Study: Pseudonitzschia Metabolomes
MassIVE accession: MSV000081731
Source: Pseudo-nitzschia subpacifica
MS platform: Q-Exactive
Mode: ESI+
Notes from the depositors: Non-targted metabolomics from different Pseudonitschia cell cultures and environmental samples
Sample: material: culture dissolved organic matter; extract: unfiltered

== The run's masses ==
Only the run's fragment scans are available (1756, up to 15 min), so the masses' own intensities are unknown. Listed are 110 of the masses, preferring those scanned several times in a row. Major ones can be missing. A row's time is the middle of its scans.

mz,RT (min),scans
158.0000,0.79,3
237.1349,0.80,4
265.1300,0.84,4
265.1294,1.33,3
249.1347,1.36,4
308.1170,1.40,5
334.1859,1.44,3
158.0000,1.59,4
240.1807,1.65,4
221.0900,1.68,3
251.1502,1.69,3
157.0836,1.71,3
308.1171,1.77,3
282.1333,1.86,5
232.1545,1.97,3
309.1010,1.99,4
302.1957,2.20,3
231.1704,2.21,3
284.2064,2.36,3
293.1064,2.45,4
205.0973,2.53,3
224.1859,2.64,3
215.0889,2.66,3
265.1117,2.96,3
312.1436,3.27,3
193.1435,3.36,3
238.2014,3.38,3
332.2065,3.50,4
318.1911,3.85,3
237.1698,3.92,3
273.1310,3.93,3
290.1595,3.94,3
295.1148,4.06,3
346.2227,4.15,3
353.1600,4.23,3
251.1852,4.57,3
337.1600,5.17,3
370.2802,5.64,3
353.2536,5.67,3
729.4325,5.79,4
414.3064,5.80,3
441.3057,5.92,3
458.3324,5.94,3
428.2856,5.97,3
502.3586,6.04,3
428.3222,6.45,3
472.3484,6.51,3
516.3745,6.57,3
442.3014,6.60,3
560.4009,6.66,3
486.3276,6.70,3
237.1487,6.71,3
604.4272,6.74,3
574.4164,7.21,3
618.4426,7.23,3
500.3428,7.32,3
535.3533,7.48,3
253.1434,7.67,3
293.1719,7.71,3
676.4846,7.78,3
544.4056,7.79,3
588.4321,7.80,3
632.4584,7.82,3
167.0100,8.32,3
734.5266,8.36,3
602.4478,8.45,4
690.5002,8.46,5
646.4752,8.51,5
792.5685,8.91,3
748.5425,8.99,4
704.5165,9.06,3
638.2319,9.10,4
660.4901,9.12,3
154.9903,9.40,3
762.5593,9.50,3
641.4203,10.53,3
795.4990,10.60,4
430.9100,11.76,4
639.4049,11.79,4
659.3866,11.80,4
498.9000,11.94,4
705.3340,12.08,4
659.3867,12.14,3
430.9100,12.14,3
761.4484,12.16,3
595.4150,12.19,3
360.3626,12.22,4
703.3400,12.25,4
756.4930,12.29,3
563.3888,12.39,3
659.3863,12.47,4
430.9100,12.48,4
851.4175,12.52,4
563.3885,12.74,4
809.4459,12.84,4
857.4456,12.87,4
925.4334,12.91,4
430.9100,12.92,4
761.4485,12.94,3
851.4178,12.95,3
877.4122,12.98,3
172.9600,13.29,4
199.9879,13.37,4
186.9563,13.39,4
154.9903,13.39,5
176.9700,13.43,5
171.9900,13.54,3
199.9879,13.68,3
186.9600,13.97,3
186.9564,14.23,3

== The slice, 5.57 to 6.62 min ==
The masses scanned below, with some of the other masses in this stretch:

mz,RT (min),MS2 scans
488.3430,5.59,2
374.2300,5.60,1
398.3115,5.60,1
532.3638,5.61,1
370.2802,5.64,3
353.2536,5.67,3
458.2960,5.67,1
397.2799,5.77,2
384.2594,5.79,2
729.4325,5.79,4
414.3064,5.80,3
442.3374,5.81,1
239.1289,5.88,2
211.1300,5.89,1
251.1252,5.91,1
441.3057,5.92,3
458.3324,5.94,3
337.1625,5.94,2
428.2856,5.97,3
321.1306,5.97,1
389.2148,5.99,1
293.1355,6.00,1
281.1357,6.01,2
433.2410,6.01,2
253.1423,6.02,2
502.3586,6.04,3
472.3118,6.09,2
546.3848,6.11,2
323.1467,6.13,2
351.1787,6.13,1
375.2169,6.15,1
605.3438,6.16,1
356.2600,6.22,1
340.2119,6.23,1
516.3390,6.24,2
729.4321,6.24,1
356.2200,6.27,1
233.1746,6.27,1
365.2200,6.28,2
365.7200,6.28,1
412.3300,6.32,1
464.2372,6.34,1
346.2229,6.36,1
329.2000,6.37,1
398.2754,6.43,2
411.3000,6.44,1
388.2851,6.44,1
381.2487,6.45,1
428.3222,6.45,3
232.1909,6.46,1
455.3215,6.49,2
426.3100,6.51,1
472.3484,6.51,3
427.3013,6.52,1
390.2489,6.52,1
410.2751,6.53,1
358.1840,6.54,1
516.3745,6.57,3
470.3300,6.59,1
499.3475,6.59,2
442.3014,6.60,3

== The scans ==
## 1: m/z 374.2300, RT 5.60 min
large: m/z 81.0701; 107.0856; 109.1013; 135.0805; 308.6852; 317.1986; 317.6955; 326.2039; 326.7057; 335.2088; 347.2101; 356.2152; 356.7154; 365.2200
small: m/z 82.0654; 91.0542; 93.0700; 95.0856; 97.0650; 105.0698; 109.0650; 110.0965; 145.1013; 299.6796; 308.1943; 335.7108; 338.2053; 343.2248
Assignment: Small ions: 145.1013 C11H13+, 135.0805 C9H11O+, 110.0965 C7H12N+, 109.1013 C8H13+, 109.0650 C7H9O+, 107.0856 C8H11+, 105.0698 C8H9+, 97.0650 C6H9O+, 95.0856 C7H11+, 93.0700 C7H9+, 91.0542 C7H7+, 82.0654 C5H8N+, 81.0701 C6H9+. Formula: undetermined. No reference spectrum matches.

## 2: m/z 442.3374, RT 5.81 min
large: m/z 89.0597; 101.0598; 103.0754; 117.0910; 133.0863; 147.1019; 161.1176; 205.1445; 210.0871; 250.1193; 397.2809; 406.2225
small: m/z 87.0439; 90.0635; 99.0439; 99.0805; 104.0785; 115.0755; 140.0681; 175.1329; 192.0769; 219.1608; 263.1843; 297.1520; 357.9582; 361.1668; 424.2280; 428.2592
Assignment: Ion formula probably C21H48NO8+. Confidence 0.58.
Annotated peaks: m/z 87.0439 C4H7O2+ | m/z 89.0597 C4H9O2+ | m/z 99.0805 C6H11O+ | m/z 101.0598 C5H9O2+ | m/z 103.0754 C5H11O2+ | m/z 115.0755 C6H11O2+ | m/z 117.0910 C6H13O2+ | m/z 133.0863 C6H13O3+ | m/z 147.1019 C7H15O3+ | m/z 161.1176 C8H17O3+ | m/z 175.1329 C9H19O3+ | m/z 205.1445 C10H21O4+ | m/z 397.2809 C19H41O8+ (C2H7N lost)

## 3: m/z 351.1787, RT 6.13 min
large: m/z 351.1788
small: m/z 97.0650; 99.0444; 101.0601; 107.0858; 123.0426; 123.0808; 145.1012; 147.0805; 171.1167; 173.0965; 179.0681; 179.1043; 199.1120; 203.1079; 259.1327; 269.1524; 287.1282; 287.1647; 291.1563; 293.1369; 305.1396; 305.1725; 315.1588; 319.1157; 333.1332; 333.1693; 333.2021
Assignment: Ion formula probably C19H27O6+. This scan alone may not settle the call. Confidence 0.71.
Annotated peaks: m/z 97.0650 C6H9O+ | m/z 99.0444 C5H7O2+ | m/z 101.0601 C5H9O2+ | m/z 107.0858 C8H11+ | m/z 123.0808 C8H11O+ | m/z 145.1012 C11H13+ | m/z 147.0805 C10H11O+ | m/z 171.1167 C13H15+ (C6H12O6 lost) | m/z 173.0965 C12H13O+ (C7H14O5 lost) | m/z 199.1120 C14H15O+ (C5H12O5 lost) | m/z 259.1327 C16H19O3+ (C3H8O3 lost) | m/z 287.1282 C17H19O4+ | m/z 287.1647 C18H23O3+ (CH2O2 + H2O lost) | m/z 305.1396 C17H21O5+ (C2H6O lost) | m/z 315.1588 C19H23O4+ (2 H2O lost) | m/z 333.1693 C19H25O5+ (H2O lost) | m/z 351.1788 C19H27O6+ (precursor)

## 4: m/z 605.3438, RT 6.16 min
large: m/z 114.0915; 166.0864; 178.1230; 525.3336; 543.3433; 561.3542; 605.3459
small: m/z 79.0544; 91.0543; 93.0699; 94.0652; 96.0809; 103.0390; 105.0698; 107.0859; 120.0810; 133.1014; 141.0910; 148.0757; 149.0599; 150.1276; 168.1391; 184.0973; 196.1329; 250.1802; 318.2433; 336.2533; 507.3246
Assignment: Ion formula probably C32H49N2O9+. Confidence 0.79.
Annotated peaks: m/z 79.0544 C6H7+ | m/z 91.0543 C7H7+ | m/z 93.0699 C7H9+ | m/z 94.0652 C6H8N+ | m/z 96.0809 C6H10N+ | m/z 103.0390 C4H7O3+ | m/z 105.0698 C8H9+ | m/z 107.0859 C8H11+ | m/z 114.0915 C6H12NO+ | m/z 120.0810 C8H10N+ | m/z 133.1014 C10H13+ | m/z 141.0910 C8H13O2+ | m/z 148.0757 C9H10NO+ | m/z 149.0599 C9H9O2+ | m/z 150.1276 C10H16N+ | m/z 166.0864 C9H12NO2+ | m/z 168.1391 C10H18NO+ | m/z 178.1230 C11H16NO+ | m/z 184.0973 C9H14NO3+ | m/z 196.1329 C11H18NO2+ | m/z 250.1802 C15H24NO2+ | m/z 318.2433 C20H32NO2+ | m/z 336.2533 C20H34NO3+ | m/z 525.3336 C31H45N2O5+ (CH4O4 lost) | m/z 543.3433 C31H47N2O6+ (CH2O3 lost) | m/z 561.3542 C31H49N2O7+ (CO2 lost) | m/z 605.3459 C32H49N2O9+ (precursor)

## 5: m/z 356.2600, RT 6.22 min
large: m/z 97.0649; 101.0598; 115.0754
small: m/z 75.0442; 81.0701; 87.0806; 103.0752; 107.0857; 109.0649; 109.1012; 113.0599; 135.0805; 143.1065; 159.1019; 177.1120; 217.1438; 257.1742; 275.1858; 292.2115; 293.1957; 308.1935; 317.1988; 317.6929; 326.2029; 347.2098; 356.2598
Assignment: Small ions: 135.0805 C9H11O+, 115.0754 C6H11O2+, 101.0598 C5H9O2+, 97.0649 C6H9O+. Formula: undetermined. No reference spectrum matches.

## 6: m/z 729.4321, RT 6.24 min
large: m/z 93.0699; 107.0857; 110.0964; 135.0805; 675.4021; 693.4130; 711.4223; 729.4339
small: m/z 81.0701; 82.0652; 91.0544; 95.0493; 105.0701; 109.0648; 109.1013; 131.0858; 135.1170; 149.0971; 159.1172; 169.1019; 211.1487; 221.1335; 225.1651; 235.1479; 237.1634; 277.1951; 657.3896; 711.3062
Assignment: C40H61N2O10+; most likely C40H60N2O10 as [M+H]+. No structure assigned. Confidence 0.75.
Annotated peaks: m/z 81.0701 C6H9+ | m/z 82.0652 C5H8N+ | m/z 91.0544 C7H7+ | m/z 93.0699 C7H9+ | m/z 95.0493 C6H7O+ | m/z 105.0701 C8H9+ | m/z 107.0857 C8H11+ | m/z 109.0648 C7H9O+ | m/z 109.1013 C8H13+ | m/z 110.0964 C7H12N+ | m/z 131.0858 C10H11+ | m/z 135.0805 C9H11O+ | m/z 135.1170 C10H15+ | m/z 149.0971 C10H13O+ | m/z 159.1172 C12H15+ | m/z 169.1019 C13H13+ | m/z 211.1487 C16H19+ | m/z 221.1335 C17H17+ | m/z 235.1479 C18H19+ | m/z 237.1634 C18H21+ | m/z 277.1951 C21H25+ | m/z 657.3896 C40H53N2O6+ | m/z 675.4021 C40H55N2O7+ (3 H2O lost) | m/z 693.4130 C40H57N2O8+ (2 H2O lost) | m/z 711.4223 C40H59N2O9+ (H2O lost) | m/z 729.4339 C40H61N2O10+ (precursor)

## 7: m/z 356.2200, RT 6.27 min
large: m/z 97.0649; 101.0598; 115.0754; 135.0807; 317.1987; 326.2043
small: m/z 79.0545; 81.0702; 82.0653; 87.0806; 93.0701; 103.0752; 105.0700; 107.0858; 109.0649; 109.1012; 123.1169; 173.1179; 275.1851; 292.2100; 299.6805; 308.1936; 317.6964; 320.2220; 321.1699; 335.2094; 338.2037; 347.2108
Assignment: Small ions: 135.0807 C9H11O+, 123.1169 C9H15+, 115.0754 C6H11O2+, 109.1012 C8H13+, 109.0649 C7H9O+, 107.0858 C8H11+, 101.0598 C5H9O2+, 97.0649 C6H9O+, 81.0702 C6H9+. Formula: undetermined. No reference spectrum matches.

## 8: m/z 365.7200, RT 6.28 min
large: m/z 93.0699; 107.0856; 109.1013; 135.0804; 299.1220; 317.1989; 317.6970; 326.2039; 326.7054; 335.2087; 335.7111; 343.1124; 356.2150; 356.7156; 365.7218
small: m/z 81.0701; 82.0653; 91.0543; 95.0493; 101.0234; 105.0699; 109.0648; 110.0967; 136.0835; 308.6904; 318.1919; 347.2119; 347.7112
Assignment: Small ions: 135.0804 C9H11O+, 110.0967 C7H12N+, 109.1013 C8H13+, 109.0648 C7H9O+, 107.0856 C8H11+, 105.0699 C8H9+, 101.0234 C4H5O3+, 95.0493 C6H7O+, 93.0699 C7H9+, 91.0543 C7H7+, 82.0653 C5H8N+, 81.0701 C6H9+. Formula: undetermined. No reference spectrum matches.

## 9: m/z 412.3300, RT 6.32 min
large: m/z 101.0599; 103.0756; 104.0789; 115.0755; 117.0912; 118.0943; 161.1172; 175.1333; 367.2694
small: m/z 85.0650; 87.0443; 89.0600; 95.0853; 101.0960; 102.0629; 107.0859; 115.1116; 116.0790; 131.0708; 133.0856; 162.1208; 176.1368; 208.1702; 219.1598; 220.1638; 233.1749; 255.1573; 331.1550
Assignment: Small ions: 161.1172 C8H17O3+, 117.0912 C6H13O2+, 115.0755 C6H11O2+, 103.0756 C5H11O2+, 101.0599 C5H9O2+, 89.0600 C4H9O2+. Formula: undetermined. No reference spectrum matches.

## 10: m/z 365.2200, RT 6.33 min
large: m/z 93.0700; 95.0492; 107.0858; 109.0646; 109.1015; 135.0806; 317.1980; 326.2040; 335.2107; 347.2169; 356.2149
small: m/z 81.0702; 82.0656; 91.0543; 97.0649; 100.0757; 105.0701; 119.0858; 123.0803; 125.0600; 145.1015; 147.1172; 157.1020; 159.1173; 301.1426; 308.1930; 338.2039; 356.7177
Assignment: Losses from the precursor: CH2O to 335.2107. Small ions: 159.1173 C12H15+, 147.1172 C11H15+, 145.1015 C11H13+, 135.0806 C9H11O+, 125.0600 C7H9O2+, 123.0803 C8H11O+, 119.0858 C9H11+, 109.1015 C8H13+, 109.0646 C7H9O+, 107.0858 C8H11+, 105.0701 C8H9+, 100.0757 C5H10NO+, 97.0649 C6H9O+, 95.0492 C6H7O+, 93.0700 C7H9+, 91.0543 C7H7+, 82.0656 C5H8N+, 81.0702 C6H9+. Formula: undetermined. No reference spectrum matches.

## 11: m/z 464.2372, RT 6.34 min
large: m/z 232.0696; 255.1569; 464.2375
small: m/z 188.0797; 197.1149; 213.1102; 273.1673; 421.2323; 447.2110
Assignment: Ion formula probably C21H35N3NaO7+. Confidence 0.85.
Annotated peaks: m/z 188.0797 C8H11N3NaO+ | m/z 197.1149 C9H18NaO3+ | m/z 232.0696 C9H11N3NaO3+ | m/z 255.1569 C12H24NaO4+ | m/z 273.1673 C12H26NaO5+ (C9H9N3O2 lost) | m/z 421.2323 C20H34N2NaO6+ (HNCO lost) | m/z 447.2110 C21H32N2NaO7+ (NH3 lost) | m/z 464.2375 C21H35N3NaO7+ (precursor)

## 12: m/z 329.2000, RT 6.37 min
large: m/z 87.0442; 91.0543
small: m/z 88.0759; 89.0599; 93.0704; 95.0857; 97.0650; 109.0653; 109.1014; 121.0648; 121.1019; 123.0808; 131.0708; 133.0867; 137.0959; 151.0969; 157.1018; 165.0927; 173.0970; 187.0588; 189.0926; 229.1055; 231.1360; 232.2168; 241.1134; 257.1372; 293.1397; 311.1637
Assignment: Small ions: 123.0808 C8H11O+, 91.0543 C7H7+, 89.0599 C4H9O2+, 87.0442 C4H7O2+. Formula: undetermined. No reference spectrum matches.

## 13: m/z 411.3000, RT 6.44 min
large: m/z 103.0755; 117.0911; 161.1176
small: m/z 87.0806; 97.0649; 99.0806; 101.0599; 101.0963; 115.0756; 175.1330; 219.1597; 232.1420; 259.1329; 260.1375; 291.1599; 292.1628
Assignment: Small ions: 161.1176 C8H17O3+, 117.0911 C6H13O2+, 115.0756 C6H11O2+, 103.0755 C5H11O2+, 101.0599 C5H9O2+. Candidate ion formulas, none certain: C26H39N2O2+ 0.23. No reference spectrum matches.

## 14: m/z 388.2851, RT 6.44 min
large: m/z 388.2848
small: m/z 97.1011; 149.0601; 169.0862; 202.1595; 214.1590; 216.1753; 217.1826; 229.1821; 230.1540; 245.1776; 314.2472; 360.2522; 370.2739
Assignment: Ion formula probably C24H38NO3+. This scan alone may not settle the call. Confidence 0.76.
Annotated peaks: m/z 97.1011 C7H13+ | m/z 149.0601 C9H9O2+ | m/z 169.0862 C9H13O3+ | m/z 202.1595 C14H20N+ (C10H18O3 lost) | m/z 214.1590 C15H20N+ (C9H18O3 lost) | m/z 216.1753 C15H22N+ (C9H16O3 lost) | m/z 230.1540 C15H20NO+ (C9H18O2 lost) | m/z 245.1776 C16H23NO+• | m/z 314.2472 C21H32NO+ (C3H6O2 lost) | m/z 388.2848 C24H38NO3+ (precursor)

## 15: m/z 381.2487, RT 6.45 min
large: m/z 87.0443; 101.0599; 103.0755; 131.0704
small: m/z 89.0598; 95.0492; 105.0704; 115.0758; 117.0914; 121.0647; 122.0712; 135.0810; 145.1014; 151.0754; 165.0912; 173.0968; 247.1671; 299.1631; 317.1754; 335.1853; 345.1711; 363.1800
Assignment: Ion formula probably C18H37O8+. This ion alone may not settle the call. Confidence 0.85.
Annotated peaks: m/z 87.0443 C4H7O2+ | m/z 101.0599 C5H9O2+ | m/z 103.0755 C5H11O2+ | m/z 115.0758 C6H11O2+ | m/z 117.0914 C6H13O2+ | m/z 131.0704 C6H11O3+

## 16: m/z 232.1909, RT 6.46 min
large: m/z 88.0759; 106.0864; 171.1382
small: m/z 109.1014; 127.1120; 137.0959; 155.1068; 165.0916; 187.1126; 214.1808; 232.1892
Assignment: Tentatively N,N-bis(2-hydroxyethyl)octanamide, CCCCCCCC(=O)N(CCO)CCO (C12H25NO3, [M+H]+). Confidence 0.61.
Chance of each structure for C12H25NO3 [M+H]+: N,N-bis(2-hydroxyethyl)octanamide, CCCCCCCC(=O)N(CCO)CCO, p=0.61 | something else, p=0.39
Annotated peaks: m/z 88.0759 C4H10NO+ (C8H16O2 lost) | m/z 106.0864 C4H12NO2+ (C8H14O lost) | m/z 109.1014 C8H13+ | m/z 137.0959 C9H13O+ | m/z 155.1068 C9H15O2+ | m/z 171.1382 C10H19O2+ (C2H7NO lost) | m/z 232.1892 C12H26NO3+ (precursor)

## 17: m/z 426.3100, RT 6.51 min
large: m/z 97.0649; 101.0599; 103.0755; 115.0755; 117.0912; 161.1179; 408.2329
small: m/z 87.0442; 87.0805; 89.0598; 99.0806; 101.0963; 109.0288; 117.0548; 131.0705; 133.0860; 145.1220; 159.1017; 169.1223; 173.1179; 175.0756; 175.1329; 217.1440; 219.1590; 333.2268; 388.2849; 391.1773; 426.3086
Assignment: Small ions: 169.1223 C10H17O2+, 161.1179 C8H17O3+, 159.1017 C8H15O3+, 131.0705 C6H11O3+, 117.0912 C6H13O2+, 117.0548 C5H9O3+, 115.0755 C6H11O2+, 103.0755 C5H11O2+, 101.0963 C6H13O+, 101.0599 C5H9O2+, 97.0649 C6H9O+, 87.0805 C5H11O+, 87.0442 C4H7O2+. Formula: undetermined. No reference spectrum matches.

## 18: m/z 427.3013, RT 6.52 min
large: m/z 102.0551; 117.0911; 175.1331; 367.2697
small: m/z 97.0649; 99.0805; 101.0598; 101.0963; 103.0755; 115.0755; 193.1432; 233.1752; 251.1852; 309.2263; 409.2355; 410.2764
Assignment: Ion formula probably C19H43N2O8+. This ion alone may not settle the call. Confidence 0.85.
Annotated peaks: m/z 99.0805 C6H11O+ | m/z 102.0551 C4H8NO2+ | m/z 115.0755 C6H11O2+ | m/z 117.0911 C6H13O2+ | m/z 175.1331 C9H19O3+ | m/z 233.1752 C12H25O4+ (C7H18N2O4 lost) | m/z 251.1852 C12H27O5+ (C7H16N2O3 lost) | m/z 367.2697 C18H39O7+ (CH4N2O lost) | m/z 410.2764 C19H40NO8+ (NH3 lost)

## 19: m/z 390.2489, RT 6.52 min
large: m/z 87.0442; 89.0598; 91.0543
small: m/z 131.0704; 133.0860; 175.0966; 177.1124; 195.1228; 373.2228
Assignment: [M+NH4]+ of C19H32O7, probably OCCOCCOCCOCCOCCOCCOCc1ccccc1. Confidence 0.74.
Chance of each structure for C19H32O7 [M+NH4]+: OCCOCCOCCOCCOCCOCCOCc1ccccc1, p=0.74 | something else, p=0.26
Annotated peaks: m/z 87.0442 C4H7O2+ | m/z 89.0598 C4H9O2+ (*CCOCCO) | m/z 91.0543 C7H7+ benzyl/tropylium | m/z 131.0704 C6H11O3+ | m/z 133.0860 C6H13O3+ (*CCOCCOCCO) | m/z 175.0966 C8H15O4+ | m/z 177.1124 C8H17O4+ (*CCOCCOCCOCCO) | m/z 195.1228 C8H19O5+ (*OCCOCCOCCOCCO) | m/z 373.2228 C19H33O7+ (NH3 lost)

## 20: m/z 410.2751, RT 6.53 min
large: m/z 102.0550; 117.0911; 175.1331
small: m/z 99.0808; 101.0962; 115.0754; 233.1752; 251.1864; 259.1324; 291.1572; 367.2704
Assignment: C19H40NO8+; most likely C19H39NO8 as [M+H]+. No structure assigned. Confidence 0.85. Class: Carboxylic acids and derivatives.
Chance of each structure for C19H39NO8 [M+H]+: CC(CO)OCC(C)OCC(C)OCC(C)OCC(C)OCC(C)OC(N)=O (in silico), p=0.10 | CC(O)COC(C)COC(C)COC(C)COC(C)COC(C)COC(N)=O (in silico), p=0.04 | something else, p=0.86
Annotated peaks: m/z 99.0808 C6H11O+ | m/z 101.0962 C6H13O+ | m/z 102.0550 C4H8NO2+ | m/z 115.0754 C6H11O2+ | m/z 117.0911 C6H13O2+ | m/z 175.1331 C9H19O3+ | m/z 233.1752 C12H25O4+ (C7H15NO4 lost) | m/z 251.1864 C12H27O5+ (C7H13NO3 lost) | m/z 367.2704 C18H39O7+ (HNCO lost)

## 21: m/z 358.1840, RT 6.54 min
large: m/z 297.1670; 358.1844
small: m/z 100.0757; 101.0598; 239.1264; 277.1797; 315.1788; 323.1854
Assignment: Candidate ion formulas, none certain: C15H29NNaO7+ 0.22; C21H28NO2S+ 0.17. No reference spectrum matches.

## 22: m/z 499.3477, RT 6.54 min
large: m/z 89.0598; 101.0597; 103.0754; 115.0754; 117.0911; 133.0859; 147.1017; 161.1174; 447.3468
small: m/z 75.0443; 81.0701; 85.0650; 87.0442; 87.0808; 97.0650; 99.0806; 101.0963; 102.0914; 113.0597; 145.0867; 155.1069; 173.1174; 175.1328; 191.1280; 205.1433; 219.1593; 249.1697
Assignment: C24H51O10+; most likely C24H50O10 as [M+H]+. No structure assigned. Confidence 0.88.
Annotated peaks: m/z 75.0443 C3H7O2+ | m/z 87.0442 C4H7O2+ | m/z 89.0598 C4H9O2+ | m/z 99.0806 C6H11O+ | m/z 101.0597 C5H9O2+ | m/z 103.0754 C5H11O2+ | m/z 115.0754 C6H11O2+ | m/z 117.0911 C6H13O2+ | m/z 133.0859 C6H13O3+ | m/z 147.1017 C7H15O3+ | m/z 155.1069 C9H15O2+ | m/z 161.1174 C8H17O3+ | m/z 173.1174 C9H17O3+ | m/z 175.1328 C9H19O3+ | m/z 191.1280 C9H19O4+ | m/z 205.1433 C10H21O4+ | m/z 219.1593 C11H23O4+

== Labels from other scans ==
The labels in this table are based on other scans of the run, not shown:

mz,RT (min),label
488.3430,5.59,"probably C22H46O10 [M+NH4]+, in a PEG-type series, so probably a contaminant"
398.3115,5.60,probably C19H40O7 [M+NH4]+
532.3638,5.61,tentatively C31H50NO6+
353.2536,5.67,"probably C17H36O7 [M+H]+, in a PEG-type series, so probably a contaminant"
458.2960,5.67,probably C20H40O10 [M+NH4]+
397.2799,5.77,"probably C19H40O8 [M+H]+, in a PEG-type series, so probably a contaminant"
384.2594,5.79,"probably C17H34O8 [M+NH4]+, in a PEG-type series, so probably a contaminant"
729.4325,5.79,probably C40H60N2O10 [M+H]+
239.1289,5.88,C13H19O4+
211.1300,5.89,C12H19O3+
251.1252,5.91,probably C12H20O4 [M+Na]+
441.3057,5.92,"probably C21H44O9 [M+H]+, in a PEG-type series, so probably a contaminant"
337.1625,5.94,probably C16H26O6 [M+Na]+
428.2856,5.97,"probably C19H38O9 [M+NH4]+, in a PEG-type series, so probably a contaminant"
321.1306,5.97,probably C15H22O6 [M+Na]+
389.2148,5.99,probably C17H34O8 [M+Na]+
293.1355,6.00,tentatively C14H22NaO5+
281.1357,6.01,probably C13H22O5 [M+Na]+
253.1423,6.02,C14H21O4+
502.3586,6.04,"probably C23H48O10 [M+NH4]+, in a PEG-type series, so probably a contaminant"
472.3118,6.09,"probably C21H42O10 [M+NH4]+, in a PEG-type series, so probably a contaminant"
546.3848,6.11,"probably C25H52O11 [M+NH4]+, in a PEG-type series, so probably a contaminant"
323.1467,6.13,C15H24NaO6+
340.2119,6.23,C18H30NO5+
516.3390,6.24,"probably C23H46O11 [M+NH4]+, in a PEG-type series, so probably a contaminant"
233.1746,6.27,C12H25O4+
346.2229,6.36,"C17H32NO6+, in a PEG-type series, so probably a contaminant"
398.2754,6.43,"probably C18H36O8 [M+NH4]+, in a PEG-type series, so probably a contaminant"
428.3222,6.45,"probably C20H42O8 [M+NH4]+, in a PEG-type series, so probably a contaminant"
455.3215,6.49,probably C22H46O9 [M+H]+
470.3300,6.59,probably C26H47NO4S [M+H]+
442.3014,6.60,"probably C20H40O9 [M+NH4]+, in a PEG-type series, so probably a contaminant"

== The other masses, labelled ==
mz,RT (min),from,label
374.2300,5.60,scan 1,not assigned
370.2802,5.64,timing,"probably [M+NH4]+ of the molecule that gives 353.2536 (C17H36O7), in a PEG-type series, so probably a contaminant"
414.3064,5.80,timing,"probably [M+NH4]+ of the molecule that gives 397.2799 (C19H40O8), in a PEG-type series, so probably a contaminant"
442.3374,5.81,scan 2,tentatively C21H48NO8+
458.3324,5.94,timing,"probably [M+NH4]+ of the molecule that gives 441.3057 (C21H44O9), in a PEG-type series, so probably a contaminant"
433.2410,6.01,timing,"probably [M+Na]+ of the molecule that gives 428.2856 (C19H38O9), in a PEG-type series, so probably a contaminant"
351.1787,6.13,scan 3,tentatively C19H27O6+
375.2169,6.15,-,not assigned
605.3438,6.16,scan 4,tentatively C32H49N2O9+
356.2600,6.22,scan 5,not assigned
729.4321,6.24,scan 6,probably C40H60N2O10 [M+H]+
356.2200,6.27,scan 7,not assigned
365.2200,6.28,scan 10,not assigned
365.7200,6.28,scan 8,not assigned
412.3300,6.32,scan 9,not assigned
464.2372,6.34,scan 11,tentatively C21H35N3NaO7+
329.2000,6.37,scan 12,not assigned
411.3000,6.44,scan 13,not assigned
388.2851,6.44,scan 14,tentatively C24H38NO3+
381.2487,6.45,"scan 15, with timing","probably [M+H]+ of the molecule that gives 398.2754 (C18H36O8), in a PEG-type series, so probably a contaminant"
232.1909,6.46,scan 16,"tentatively N,N-bis(2-hydroxyethyl)octanamide, C12H25NO3 [M+H]+, usually a lab contaminant"
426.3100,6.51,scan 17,not assigned
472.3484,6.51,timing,probably [M+NH4]+ of the molecule that gives 455.3215 (C22H46O9)
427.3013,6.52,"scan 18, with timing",probably [M+NH4]+ of the molecule that gives 410.2751 (C19H39NO8)
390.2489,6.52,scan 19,"likely OCCOCCOCCOCCOCCOCCOCc1ccccc1, C19H32O7 [M+NH4]+, usually a lab contaminant"
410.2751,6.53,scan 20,probably C19H39NO8 [M+H]+
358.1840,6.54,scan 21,not assigned
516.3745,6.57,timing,probably [M+NH4]+ of the molecule that gives 499.3475 (C24H50O10)
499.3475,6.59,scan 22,probably C24H50O10 [M+H]+

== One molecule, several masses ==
- At 5.67 min, 2 masses probably come from one molecule, C17H36O7, in a PEG-type series, so probably a contaminant: 353.2536 [M+H]+ and 370.2802 [M+NH4]+.
- At 5.77 min, 2 masses probably come from one molecule, C19H40O8, in a PEG-type series, so probably a contaminant: 397.2799 [M+H]+ and 414.3064 [M+NH4]+.
- At 5.92 min, 2 masses probably come from one molecule, C21H44O9, in a PEG-type series, so probably a contaminant: 441.3057 [M+H]+ and 458.3324 [M+NH4]+.
- At 5.97 min, 2 masses probably come from one molecule, C19H38O9, in a PEG-type series, so probably a contaminant: 428.2856 [M+NH4]+ and 433.2410 [M+Na]+.
- At 6.43 min, 2 masses probably come from one molecule, C18H36O8, in a PEG-type series, so probably a contaminant: 398.2754 [M+NH4]+ and 381.2487 [M+H]+.
- At 6.49 min, 2 masses probably come from one molecule, C22H46O9: 455.3215 [M+H]+ and 472.3484 [M+NH4]+.
- At 6.53 min, 2 masses probably come from one molecule, C19H39NO8: 410.2751 [M+H]+ and 427.3013 [M+NH4]+.
- At 6.59 min, 2 masses probably come from one molecule, C24H50O10: 499.3475 [M+H]+ and 516.3745 [M+NH4]+.